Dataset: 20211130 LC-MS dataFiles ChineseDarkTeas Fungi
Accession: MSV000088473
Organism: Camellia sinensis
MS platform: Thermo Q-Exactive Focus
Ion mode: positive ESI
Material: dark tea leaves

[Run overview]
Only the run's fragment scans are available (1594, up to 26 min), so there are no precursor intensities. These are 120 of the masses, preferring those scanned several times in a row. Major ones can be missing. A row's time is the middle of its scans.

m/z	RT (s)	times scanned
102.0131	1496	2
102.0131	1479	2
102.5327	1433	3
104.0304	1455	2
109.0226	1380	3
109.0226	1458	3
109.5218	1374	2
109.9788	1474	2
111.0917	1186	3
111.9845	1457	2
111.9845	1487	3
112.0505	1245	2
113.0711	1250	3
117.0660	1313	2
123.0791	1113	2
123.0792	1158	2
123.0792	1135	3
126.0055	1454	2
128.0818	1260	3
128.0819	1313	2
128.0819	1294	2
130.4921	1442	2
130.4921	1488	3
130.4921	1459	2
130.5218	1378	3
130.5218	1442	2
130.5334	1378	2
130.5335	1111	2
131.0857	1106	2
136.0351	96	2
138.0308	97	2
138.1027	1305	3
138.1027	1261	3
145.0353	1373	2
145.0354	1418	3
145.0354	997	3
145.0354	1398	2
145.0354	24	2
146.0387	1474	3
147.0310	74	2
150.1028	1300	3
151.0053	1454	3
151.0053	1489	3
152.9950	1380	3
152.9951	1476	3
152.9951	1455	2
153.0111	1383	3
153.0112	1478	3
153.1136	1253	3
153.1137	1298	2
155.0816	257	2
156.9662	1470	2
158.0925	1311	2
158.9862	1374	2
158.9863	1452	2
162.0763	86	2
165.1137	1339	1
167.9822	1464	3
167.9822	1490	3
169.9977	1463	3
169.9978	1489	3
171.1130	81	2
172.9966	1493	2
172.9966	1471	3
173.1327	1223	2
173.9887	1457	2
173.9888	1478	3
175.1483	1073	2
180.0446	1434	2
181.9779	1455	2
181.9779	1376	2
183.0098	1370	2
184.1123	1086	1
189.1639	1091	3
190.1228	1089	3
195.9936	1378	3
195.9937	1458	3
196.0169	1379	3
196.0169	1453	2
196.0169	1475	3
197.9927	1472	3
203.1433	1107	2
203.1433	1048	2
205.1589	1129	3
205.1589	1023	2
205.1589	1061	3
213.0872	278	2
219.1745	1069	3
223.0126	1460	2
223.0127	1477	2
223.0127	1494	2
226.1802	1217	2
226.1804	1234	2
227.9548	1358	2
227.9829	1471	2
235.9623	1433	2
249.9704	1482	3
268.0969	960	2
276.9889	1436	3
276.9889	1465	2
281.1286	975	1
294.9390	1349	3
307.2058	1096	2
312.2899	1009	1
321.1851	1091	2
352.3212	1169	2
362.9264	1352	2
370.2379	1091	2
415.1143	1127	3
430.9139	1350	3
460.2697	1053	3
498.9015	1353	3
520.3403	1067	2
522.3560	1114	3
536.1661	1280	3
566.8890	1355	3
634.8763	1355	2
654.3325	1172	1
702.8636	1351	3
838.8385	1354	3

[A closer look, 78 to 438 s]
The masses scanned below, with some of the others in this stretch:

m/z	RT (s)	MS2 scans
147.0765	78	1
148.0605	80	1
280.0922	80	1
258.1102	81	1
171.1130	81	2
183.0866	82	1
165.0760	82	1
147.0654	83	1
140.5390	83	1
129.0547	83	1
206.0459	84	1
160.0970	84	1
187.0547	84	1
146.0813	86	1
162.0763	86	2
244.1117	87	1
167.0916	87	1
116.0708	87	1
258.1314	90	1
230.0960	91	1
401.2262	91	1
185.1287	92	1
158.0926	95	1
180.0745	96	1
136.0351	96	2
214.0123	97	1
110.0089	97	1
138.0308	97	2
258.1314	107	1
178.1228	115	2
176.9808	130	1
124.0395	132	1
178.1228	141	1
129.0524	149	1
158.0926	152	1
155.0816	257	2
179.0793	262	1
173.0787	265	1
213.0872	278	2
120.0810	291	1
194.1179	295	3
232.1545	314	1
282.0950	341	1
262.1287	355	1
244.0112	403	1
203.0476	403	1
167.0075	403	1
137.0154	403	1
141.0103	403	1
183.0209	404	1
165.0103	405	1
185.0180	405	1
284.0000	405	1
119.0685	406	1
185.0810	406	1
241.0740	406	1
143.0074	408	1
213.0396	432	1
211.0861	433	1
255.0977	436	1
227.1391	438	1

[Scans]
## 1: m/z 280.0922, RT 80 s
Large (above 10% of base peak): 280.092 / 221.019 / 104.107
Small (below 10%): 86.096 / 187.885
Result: [M+Na]+ of C8H20NO6P: Glycero-3-phosphocholine, C[N+](C)(C)CCOP(=O)([O-])OCC(O)CO. Estimated probability 0.98.
Possible structures for C8H20NO6P [M+Na]+ (probability):
Glycero-3-phosphocholine, C[N+](C)(C)CCOP(=O)([O-])OCC(O)CO, p=0.98
none of these, p=0.02
Peak formulas, by exact mass:
280.092 precursor
221.019 C5H11NaO6P+ from *CCOP(=O)([O-])OCC(O)CO
104.107 C5H14NO+ choline
86.096 C5H12N+

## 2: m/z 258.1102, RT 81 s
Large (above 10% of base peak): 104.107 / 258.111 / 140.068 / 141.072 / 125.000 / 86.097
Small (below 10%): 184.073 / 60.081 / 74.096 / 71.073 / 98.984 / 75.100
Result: Appears at about the same time as scan 1, and the two masses fit one molecule, C8H20NO6P, as [M+Na]+ there and [M+H]+ here. So this ion is probably C8H21NO6P+.
Peak formulas, by exact mass:
258.111 precursor
184.073 C5H15NO4P+
125.000 C2H6O4P+
104.107 C5H14NO+
86.097 C5H12N+
74.096 C4H12N+
60.081 C3H10N+

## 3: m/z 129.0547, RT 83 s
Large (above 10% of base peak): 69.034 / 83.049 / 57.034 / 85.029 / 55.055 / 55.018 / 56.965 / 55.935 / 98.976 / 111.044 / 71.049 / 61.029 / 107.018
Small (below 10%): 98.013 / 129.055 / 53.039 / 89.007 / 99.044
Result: Ion formula C6H9O3+; adduct and structure open. Estimated probability 1.00.
Peak formulas, by exact mass:
129.055 precursor
111.044 C6H7O2+
99.044 C5H7O2+
85.029 C4H5O2+
83.049 C5H7O+
71.049 C4H7O+
69.034 C4H5O+
61.029 C2H5O2+
57.034 C3H5O+
55.055 C4H7+
55.018 C3H3O+
53.039 C4H5+

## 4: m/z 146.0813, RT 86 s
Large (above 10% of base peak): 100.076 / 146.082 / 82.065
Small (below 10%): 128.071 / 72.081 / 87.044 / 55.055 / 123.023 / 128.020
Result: Likely formula C6H11NO3 ([M+H]+, ion C6H12NO3+). Estimated probability 0.98. Likely class: Carboxylic acids and derivatives.
Possible structures for C6H11NO3 [M+H]+ (probability):
CN1CC(O)CC1C(=O)O, p=0.30
O=C(O)C1CCC(O)CN1, p=0.09
none of these, p=0.61
Peak formulas, by exact mass:
146.082 precursor
128.071 C6H10NO2+
100.076 C5H10NO+
82.065 C5H8N+

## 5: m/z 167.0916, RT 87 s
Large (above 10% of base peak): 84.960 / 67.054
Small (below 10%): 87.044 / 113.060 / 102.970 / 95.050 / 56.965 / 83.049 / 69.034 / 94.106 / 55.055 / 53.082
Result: Likely formula C6H14O5 ([M+H]+, ion C6H15O5+). Some main peaks are unassigned, so the spectrum may be mixed.

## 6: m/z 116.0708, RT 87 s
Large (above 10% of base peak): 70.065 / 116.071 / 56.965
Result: [M+H]+ of C5H9NO2: Proline, O=C(O)C1CCCN1. Estimated probability 0.91. Likely class: Carboxylic acids and derivatives.
Possible structures for C5H9NO2 [M+H]+ (probability):
Proline, O=C(O)C1CCCN1, p=0.91
none of these, p=0.09
Peak formulas, by exact mass:
116.071 precursor
70.065 C4H8N+ pyrrolinium (proline/pyrrolidine immonium)

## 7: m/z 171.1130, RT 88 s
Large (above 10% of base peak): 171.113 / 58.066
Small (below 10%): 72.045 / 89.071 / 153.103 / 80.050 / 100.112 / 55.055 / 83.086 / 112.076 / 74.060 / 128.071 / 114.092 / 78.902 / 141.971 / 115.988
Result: Ion formula C8H15N2O2+; adduct and structure open. Estimated probability 1.00.
Peak formulas, by exact mass:
171.113 precursor
153.103 C8H13N2O+
128.071 C6H10NO2+
114.092 C6H12NO+
112.076 C6H10NO+
100.112 C6H14N+
89.071 C3H9N2O+
83.086 C6H11+
80.050 C5H6N+
74.060 C3H8NO+
72.045 C3H6NO+
58.066 C3H8N+
55.055 C4H7+

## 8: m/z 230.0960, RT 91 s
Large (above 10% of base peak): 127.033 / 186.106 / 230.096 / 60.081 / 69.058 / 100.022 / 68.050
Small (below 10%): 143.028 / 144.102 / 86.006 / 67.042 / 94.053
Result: Level 2: Ergothioneine | C9H15N3O2S | [M+H]+ | C[N+](C)(C)C(Cc1c[nH]c(=S)[nH]1)C(=O)[O-]. Compound class: Organic acids and derivatives > Carboxylic acids and derivatives.
Peak formulas, by exact mass:
230.096 precursor
186.106 C8H16N3S+
143.028 C5H7N2OS+
127.033 C5H7N2S+
100.022 C4H6NS+
86.006 C3H4NS+
68.050 C4H6N+
60.081 C3H10N+ protonated trimethylamine

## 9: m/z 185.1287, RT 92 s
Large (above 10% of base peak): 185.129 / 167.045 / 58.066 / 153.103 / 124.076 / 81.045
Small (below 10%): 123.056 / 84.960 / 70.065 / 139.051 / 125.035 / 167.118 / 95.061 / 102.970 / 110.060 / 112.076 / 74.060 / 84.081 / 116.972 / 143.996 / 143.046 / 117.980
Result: Likely formula C9H16N2O2 ([M+H]+, ion C9H17N2O2+). Estimated probability 0.77.
Peak formulas, by exact mass:
185.129 precursor
167.118 C9H15N2O+
153.103 C8H13N2O+
124.076 C7H10NO+
123.056 C6H7N2O+
112.076 C6H10NO+
110.060 C6H8NO+
95.061 C5H7N2+
81.045 C4H5N2+
74.060 C3H8NO+
70.065 C4H8N+
58.066 C3H8N+

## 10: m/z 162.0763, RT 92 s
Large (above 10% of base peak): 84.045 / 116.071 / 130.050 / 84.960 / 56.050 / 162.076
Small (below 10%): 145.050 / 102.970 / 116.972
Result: Level 2: Glutamic acid gamma methyl ester | C6H11NO4 | [M+H]+ | COC(=O)CCC(N)C(=O)O A positional isomer or stereoisomer could give the same spectrum.
Peak formulas, by exact mass:
162.076 precursor
145.050 C6H9O4+
130.050 C5H8NO3+
116.071 C5H10NO2+
84.045 C4H6NO+
56.050 C3H6N+

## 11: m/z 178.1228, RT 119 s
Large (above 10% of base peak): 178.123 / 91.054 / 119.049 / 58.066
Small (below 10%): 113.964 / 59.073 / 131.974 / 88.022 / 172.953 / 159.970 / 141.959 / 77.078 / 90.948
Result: Ion formula C11H16NO+; adduct and structure open. Estimated probability 1.00.
Possible structures for C11H16NO [M]+ (probability):
(3-formylphenyl)methyl-trimethylazanium, C[N+](C)(C)Cc1cccc(C=O)c1, p=0.34
(2-formylphenyl)methyl-trimethylazanium, C[N+](C)(C)Cc1ccccc1C=O, p=0.27
trimethyl(phenacyl)azanium, C[N+](C)(C)CC(=O)c1ccccc1, p=0.16
(4-formylphenyl)methyl-trimethylazanium, C[N+](C)(C)Cc1ccc(C=O)cc1, p=0.04
none of these, p=0.19
Peak formulas, by exact mass:
178.123 precursor
119.049 C8H7O+
91.054 C7H7+
58.066 C3H8N+

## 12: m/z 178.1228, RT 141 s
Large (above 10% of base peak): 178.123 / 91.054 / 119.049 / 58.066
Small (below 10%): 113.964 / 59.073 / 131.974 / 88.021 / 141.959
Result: Ion formula C11H16NO+; adduct and structure open. Estimated probability 1.00.
Possible structures for C11H16NO [M]+ (probability):
(3-formylphenyl)methyl-trimethylazanium, C[N+](C)(C)Cc1cccc(C=O)c1, p=0.34
(2-formylphenyl)methyl-trimethylazanium, C[N+](C)(C)Cc1ccccc1C=O, p=0.27
trimethyl(phenacyl)azanium, C[N+](C)(C)CC(=O)c1ccccc1, p=0.16
(4-formylphenyl)methyl-trimethylazanium, C[N+](C)(C)Cc1ccc(C=O)cc1, p=0.04
none of these, p=0.19
Peak formulas, by exact mass:
178.123 precursor
119.049 C8H7O+
91.054 C7H7+
58.066 C3H8N+

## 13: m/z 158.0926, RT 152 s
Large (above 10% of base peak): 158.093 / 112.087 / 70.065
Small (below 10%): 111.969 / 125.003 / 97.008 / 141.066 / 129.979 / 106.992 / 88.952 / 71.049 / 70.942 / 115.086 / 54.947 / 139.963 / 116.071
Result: Likely formula C6H11N3O2 ([M+H]+, ion C6H12N3O2+). Estimated probability 0.95. Likely class: Carboxylic acids and derivatives.
Possible structures for C6H11N3O2 [M+H]+ (probability):
2-amino-5-(cyanoamino)pentanoic acid, N#CNCCCC(N)C(=O)O, p=0.20
NC1=NCCCC(C(=O)O)N1, p=0.20
2-amino-2-(propyliminomethylimino)acetic acid, CCCN=CN=C(N)C(=O)O, p=0.04
none of these, p=0.56
Peak formulas, by exact mass:
158.093 precursor
141.066 C6H9N2O2+
112.087 C5H10N3+
71.049 C4H7O+
70.065 C4H8N+

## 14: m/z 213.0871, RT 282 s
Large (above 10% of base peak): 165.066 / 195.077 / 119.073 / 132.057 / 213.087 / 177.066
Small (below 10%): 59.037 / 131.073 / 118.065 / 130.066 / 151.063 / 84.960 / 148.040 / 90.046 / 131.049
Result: C9H12N2O4, [M+H]+, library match (level 2). SMILES NC(CO)C(O)c1ccc([N+](=O)[O-])cc1. (Benzene and substituted derivatives).
Peak formulas, by exact mass:
213.087 precursor
195.077 C9H11N2O3+
177.066 C9H9N2O2+
165.066 C8H9N2O2+
148.040 C8H6NO2+
119.073 C8H9N+•
118.065 C8H8N+

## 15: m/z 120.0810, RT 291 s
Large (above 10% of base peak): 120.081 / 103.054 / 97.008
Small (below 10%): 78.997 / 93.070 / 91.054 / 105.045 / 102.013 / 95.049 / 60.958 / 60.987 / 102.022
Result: Ion formula C8H10N+; adduct and structure open. Estimated probability 1.00.
Peak formulas, by exact mass:
120.081 precursor
103.054 C8H7+
93.070 C7H9+
91.054 C7H7+

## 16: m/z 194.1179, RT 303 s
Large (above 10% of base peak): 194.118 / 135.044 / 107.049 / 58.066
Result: Likely formula C11H16NO2 ([M]+, ion C11H16NO2+). Estimated probability 0.87.
Possible structures for C11H16NO2 [M]+ (probability):
(4-carboxyphenyl)methyl-trimethylazanium, C[N+](C)(C)Cc1ccc(C(=O)O)cc1, p=0.52
(3-carboxyphenyl)methyl-trimethylazanium, C[N+](C)(C)Cc1cccc(C(=O)O)c1, p=0.06
none of these, p=0.42
Peak formulas, by exact mass:
194.118 precursor
135.044 C8H7O2+
107.049 C7H7O+
58.066 C3H8N+

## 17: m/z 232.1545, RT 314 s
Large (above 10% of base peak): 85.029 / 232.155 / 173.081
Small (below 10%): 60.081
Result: Level 3: CAR 4:0 | C11H21NO4 | [M+H]+.
Peak formulas, by exact mass:
232.155 precursor
173.081 C8H13O4+
85.029 C4H5O2+
60.081 C3H10N+

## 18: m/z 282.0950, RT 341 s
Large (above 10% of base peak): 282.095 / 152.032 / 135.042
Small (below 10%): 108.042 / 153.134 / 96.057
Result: Candidate ion formulas, none certain: C11H17NNaO6+ 0.17. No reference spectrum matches.

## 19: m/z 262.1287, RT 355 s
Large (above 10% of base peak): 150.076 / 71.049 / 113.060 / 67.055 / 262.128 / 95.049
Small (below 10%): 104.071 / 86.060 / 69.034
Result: C11H20NO6+ fits the precursor's mass; [M+H]+ of C11H19NO6. Structure not assigned.
Peak formulas, by exact mass:
262.128 precursor
150.076 C5H12NO4+
113.060 C6H9O2+
104.071 C4H10NO2+
95.049 C6H7O+
86.060 C4H8NO+
71.049 C4H7O+
67.055 C5H7+

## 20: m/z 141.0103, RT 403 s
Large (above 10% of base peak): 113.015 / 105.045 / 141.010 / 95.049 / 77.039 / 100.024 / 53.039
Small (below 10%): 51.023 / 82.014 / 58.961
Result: Likely formula C7H5ClO ([M+H]+, ion C7H6ClO+). Estimated probability 1.00. Likely class: Benzene and substituted derivatives.
Possible structures for C7H5ClO [M+H]+ (probability):
4-Chlorobenzaldehyde, O=Cc1ccc(Cl)cc1, p=0.24
2-Chlorobenzaldehyde, O=Cc1ccccc1Cl, p=0.13
3-chlorobenzaldehyde, O=Cc1cccc(Cl)c1, p=0.10
none of these, p=0.53
Peak formulas, by exact mass:
141.010 precursor
113.015 C6H6Cl+
77.039 C6H5+
53.039 C4H5+
51.023 C4H3+

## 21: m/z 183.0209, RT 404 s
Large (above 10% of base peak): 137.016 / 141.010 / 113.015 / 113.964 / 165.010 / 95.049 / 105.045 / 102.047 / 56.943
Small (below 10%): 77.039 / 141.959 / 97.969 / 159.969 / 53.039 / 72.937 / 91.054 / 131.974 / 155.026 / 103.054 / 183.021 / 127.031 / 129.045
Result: Likely formula C9H7ClO2 ([M+H]+, ion C9H8ClO2+). Estimated probability 0.70.
Possible structures for C9H7ClO2 [M+H]+ (probability):
4-(2-chlorophenyl)oxetan-2-one, O=C1CC(c2ccccc2Cl)O1, p=0.07
O=C1CC(c2ccc(Cl)cc2)O1 (in silico), p=0.06
none of these, p=0.87
Peak formulas, by exact mass:
183.021 precursor
165.010 C9H6ClO+
155.026 C8H8ClO+
141.010 C7H6ClO+
137.016 C8H6Cl+
113.015 C6H6Cl+
102.047 C8H6+•
95.049 C6H7O+
91.054 C7H7+
77.039 C6H5+
53.039 C4H5+

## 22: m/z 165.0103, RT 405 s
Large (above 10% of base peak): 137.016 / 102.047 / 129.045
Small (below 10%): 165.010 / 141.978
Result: Appears at about the same time as scan 21, and together they fit one molecule, C9H7ClO2, as [M+H]+ there and [M+H-H2O]+ here. So this ion is probably C9H6ClO+.
Peak formulas, by exact mass:
165.010 precursor
137.016 C8H6Cl+
102.047 C8H6+•

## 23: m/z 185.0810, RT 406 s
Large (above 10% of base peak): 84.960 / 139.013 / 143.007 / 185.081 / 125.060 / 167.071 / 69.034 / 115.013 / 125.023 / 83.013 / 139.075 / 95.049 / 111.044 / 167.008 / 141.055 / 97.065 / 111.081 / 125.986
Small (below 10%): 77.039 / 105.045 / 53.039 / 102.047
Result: Ion formula C9H13O4+; adduct and structure open. Estimated probability 0.99.
Possible structures for C9H12O4 [M+H]+ (probability):
6-[(2R)-1-hydroxypropan-2-yl]-4-methoxypyran-2-one, COc1cc(C(C)CO)oc(=O)c1, p=0.21
Xylapyrone F, COc1cc(CCCO)oc(=O)c1, p=0.12
none of these, p=0.67
Peak formulas, by exact mass:
185.081 precursor
167.071 C9H11O3+
141.055 C7H9O3+
139.075 C8H11O2+
125.060 C7H9O2+
125.023 C6H5O3+
111.081 C7H11O+
111.044 C6H7O2+
97.065 C6H9O+
95.049 C6H7O+
83.013 C4H3O2+
77.039 C6H5+
69.034 C4H5O+
53.039 C4H5+

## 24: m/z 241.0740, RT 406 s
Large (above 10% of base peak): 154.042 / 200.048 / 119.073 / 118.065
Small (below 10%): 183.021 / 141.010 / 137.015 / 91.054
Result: Ion formula C11H14ClN2O2+; adduct and structure open. Estimated probability 0.99. Likely class: Carboxylic acids and derivatives.
Peak formulas, by exact mass:
200.048 C9H11ClNO2+
183.021 C9H8ClO2+
154.042 C8H9ClN+
141.010 C7H6ClO+
119.073 C8H9N+•
118.065 C8H8N+

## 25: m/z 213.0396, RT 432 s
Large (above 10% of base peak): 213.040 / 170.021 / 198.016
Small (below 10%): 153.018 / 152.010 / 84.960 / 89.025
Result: Best ion formula, uncertain: C9H9O6+. Estimated probability 0.83.
Peak formulas, by exact mass:
213.040 precursor
198.016 C8H6O6+•
170.021 C7H6O5+•
153.018 C7H5O4+

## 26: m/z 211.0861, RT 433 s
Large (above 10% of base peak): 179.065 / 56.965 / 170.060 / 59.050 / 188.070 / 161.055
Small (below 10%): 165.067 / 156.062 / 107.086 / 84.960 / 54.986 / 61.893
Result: Low-mass fragments fit 107.086 C8H11+, 59.050 C3H7O+. No formula scored well. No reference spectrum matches.

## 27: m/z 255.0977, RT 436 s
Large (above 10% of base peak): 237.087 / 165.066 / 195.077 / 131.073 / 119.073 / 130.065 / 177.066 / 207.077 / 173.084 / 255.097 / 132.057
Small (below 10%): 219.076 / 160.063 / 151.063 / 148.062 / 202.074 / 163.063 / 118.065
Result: Ion formula C11H15N2O5+; adduct and structure open. Estimated probability 1.00. Likely class: Benzene and substituted derivatives.
Peak formulas, by exact mass:
255.097 precursor
237.087 C11H13N2O4+
219.076 C11H11N2O3+
207.077 C10H11N2O3+
195.077 C9H11N2O3+
177.066 C9H9N2O2+
165.066 C8H9N2O2+
132.057 C9H8O+•
131.073 C9H9N+•
130.065 C9H8N+
119.073 C8H9N+•

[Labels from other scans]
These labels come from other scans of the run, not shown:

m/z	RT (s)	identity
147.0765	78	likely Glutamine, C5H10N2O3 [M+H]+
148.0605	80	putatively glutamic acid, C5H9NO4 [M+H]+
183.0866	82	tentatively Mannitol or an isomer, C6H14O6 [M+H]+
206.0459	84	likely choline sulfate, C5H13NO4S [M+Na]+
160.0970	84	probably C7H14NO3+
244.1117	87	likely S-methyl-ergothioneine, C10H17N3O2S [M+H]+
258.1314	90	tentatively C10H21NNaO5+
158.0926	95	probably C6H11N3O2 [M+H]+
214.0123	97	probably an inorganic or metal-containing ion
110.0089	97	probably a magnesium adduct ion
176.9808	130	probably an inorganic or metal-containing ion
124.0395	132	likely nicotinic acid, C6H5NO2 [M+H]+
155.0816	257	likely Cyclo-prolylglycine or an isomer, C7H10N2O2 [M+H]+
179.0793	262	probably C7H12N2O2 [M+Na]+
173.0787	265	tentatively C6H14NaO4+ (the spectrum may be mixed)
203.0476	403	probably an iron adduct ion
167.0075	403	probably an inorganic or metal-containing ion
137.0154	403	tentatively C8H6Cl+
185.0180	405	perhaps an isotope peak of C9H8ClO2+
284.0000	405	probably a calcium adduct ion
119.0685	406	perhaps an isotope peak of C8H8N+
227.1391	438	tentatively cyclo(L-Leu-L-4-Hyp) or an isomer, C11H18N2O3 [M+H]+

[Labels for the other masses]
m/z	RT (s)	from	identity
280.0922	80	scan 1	Glycero-3-phosphocholine, C8H20NO6P [M+Na]+
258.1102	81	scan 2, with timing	probably [M+H]+ of the molecule that gives 280.0922 (Glycero-3-phosphocholine)
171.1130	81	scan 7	C8H15N2O2+
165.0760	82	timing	probably [M+H-H2O]+ of the molecule that gives 183.0866 (tentatively Mannitol or an isomer)
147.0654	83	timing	probably [M+H-2H2O]+ of the molecule that gives 183.0866 (tentatively Mannitol or an isomer)
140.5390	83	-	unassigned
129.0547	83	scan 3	C6H9O3+
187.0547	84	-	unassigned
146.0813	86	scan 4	probably C6H11NO3 [M+H]+
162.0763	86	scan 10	putatively Glutamic acid gamma methyl ester, C6H11NO4 [M+H]+
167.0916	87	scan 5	probably C6H14O5 [M+H]+ (the spectrum may be mixed)
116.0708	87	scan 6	Proline, C5H9NO2 [M+H]+
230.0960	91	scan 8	putatively Ergothioneine, C9H15N3O2S [M+H]+
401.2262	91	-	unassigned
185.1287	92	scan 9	probably C9H16N2O2 [M+H]+
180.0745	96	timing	probably [M+Na]+ of the molecule that gives 158.0926 (C6H11N3O2)
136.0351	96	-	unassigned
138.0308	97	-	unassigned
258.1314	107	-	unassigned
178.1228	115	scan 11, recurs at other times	C11H16NO+ (perhaps background, or a peak's tail)
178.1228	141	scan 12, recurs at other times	C11H16NO+ (perhaps background, or a peak's tail)
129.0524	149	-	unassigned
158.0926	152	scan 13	probably C6H11N3O2 [M+H]+
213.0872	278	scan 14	putatively NC(CO)C(O)c1ccc([N+](=O)[O-])cc1, C9H12N2O4 [M+H]+
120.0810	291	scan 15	C8H10N+
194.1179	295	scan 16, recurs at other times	probably C11H16NO2 [M]+ (perhaps background, or a peak's tail)
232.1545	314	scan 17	CAR 4:0, C11H21NO4 [M+H]+
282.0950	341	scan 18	unassigned
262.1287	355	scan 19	probably C11H19NO6 [M+H]+
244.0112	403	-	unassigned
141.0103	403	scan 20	probably C7H5ClO [M+H]+
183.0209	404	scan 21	probably C9H7ClO2 [M+H]+
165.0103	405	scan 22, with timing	probably [M+H-H2O]+ of the molecule that gives 183.0209 (C9H7ClO2)
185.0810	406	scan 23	C9H13O4+
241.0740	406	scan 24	C11H14ClN2O2+
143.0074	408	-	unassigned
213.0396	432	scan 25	tentatively C9H9O6+
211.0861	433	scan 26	unassigned
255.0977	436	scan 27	C11H15N2O5+

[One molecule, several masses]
- At 80 s, 2 masses probably come from one molecule, Glycero-3-phosphocholine (C8H20NO6P): 280.0922 [M+Na]+ and 258.1102 [M+H]+.
- At 82 s, 3 masses probably come from one molecule, tentatively Mannitol or an isomer (C6H14O6): 183.0866 [M+H]+, 165.0760 [M+H-H2O]+ and 147.0654 [M+H-2H2O]+.
- At 95 s, 2 masses probably come from one molecule, C6H11N3O2: 158.0926 [M+H]+ and 180.0745 [M+Na]+.
- At 404 s, 2 masses probably come from one molecule, C9H7ClO2: 183.0209 [M+H]+ and 165.0103 [M+H-H2O]+.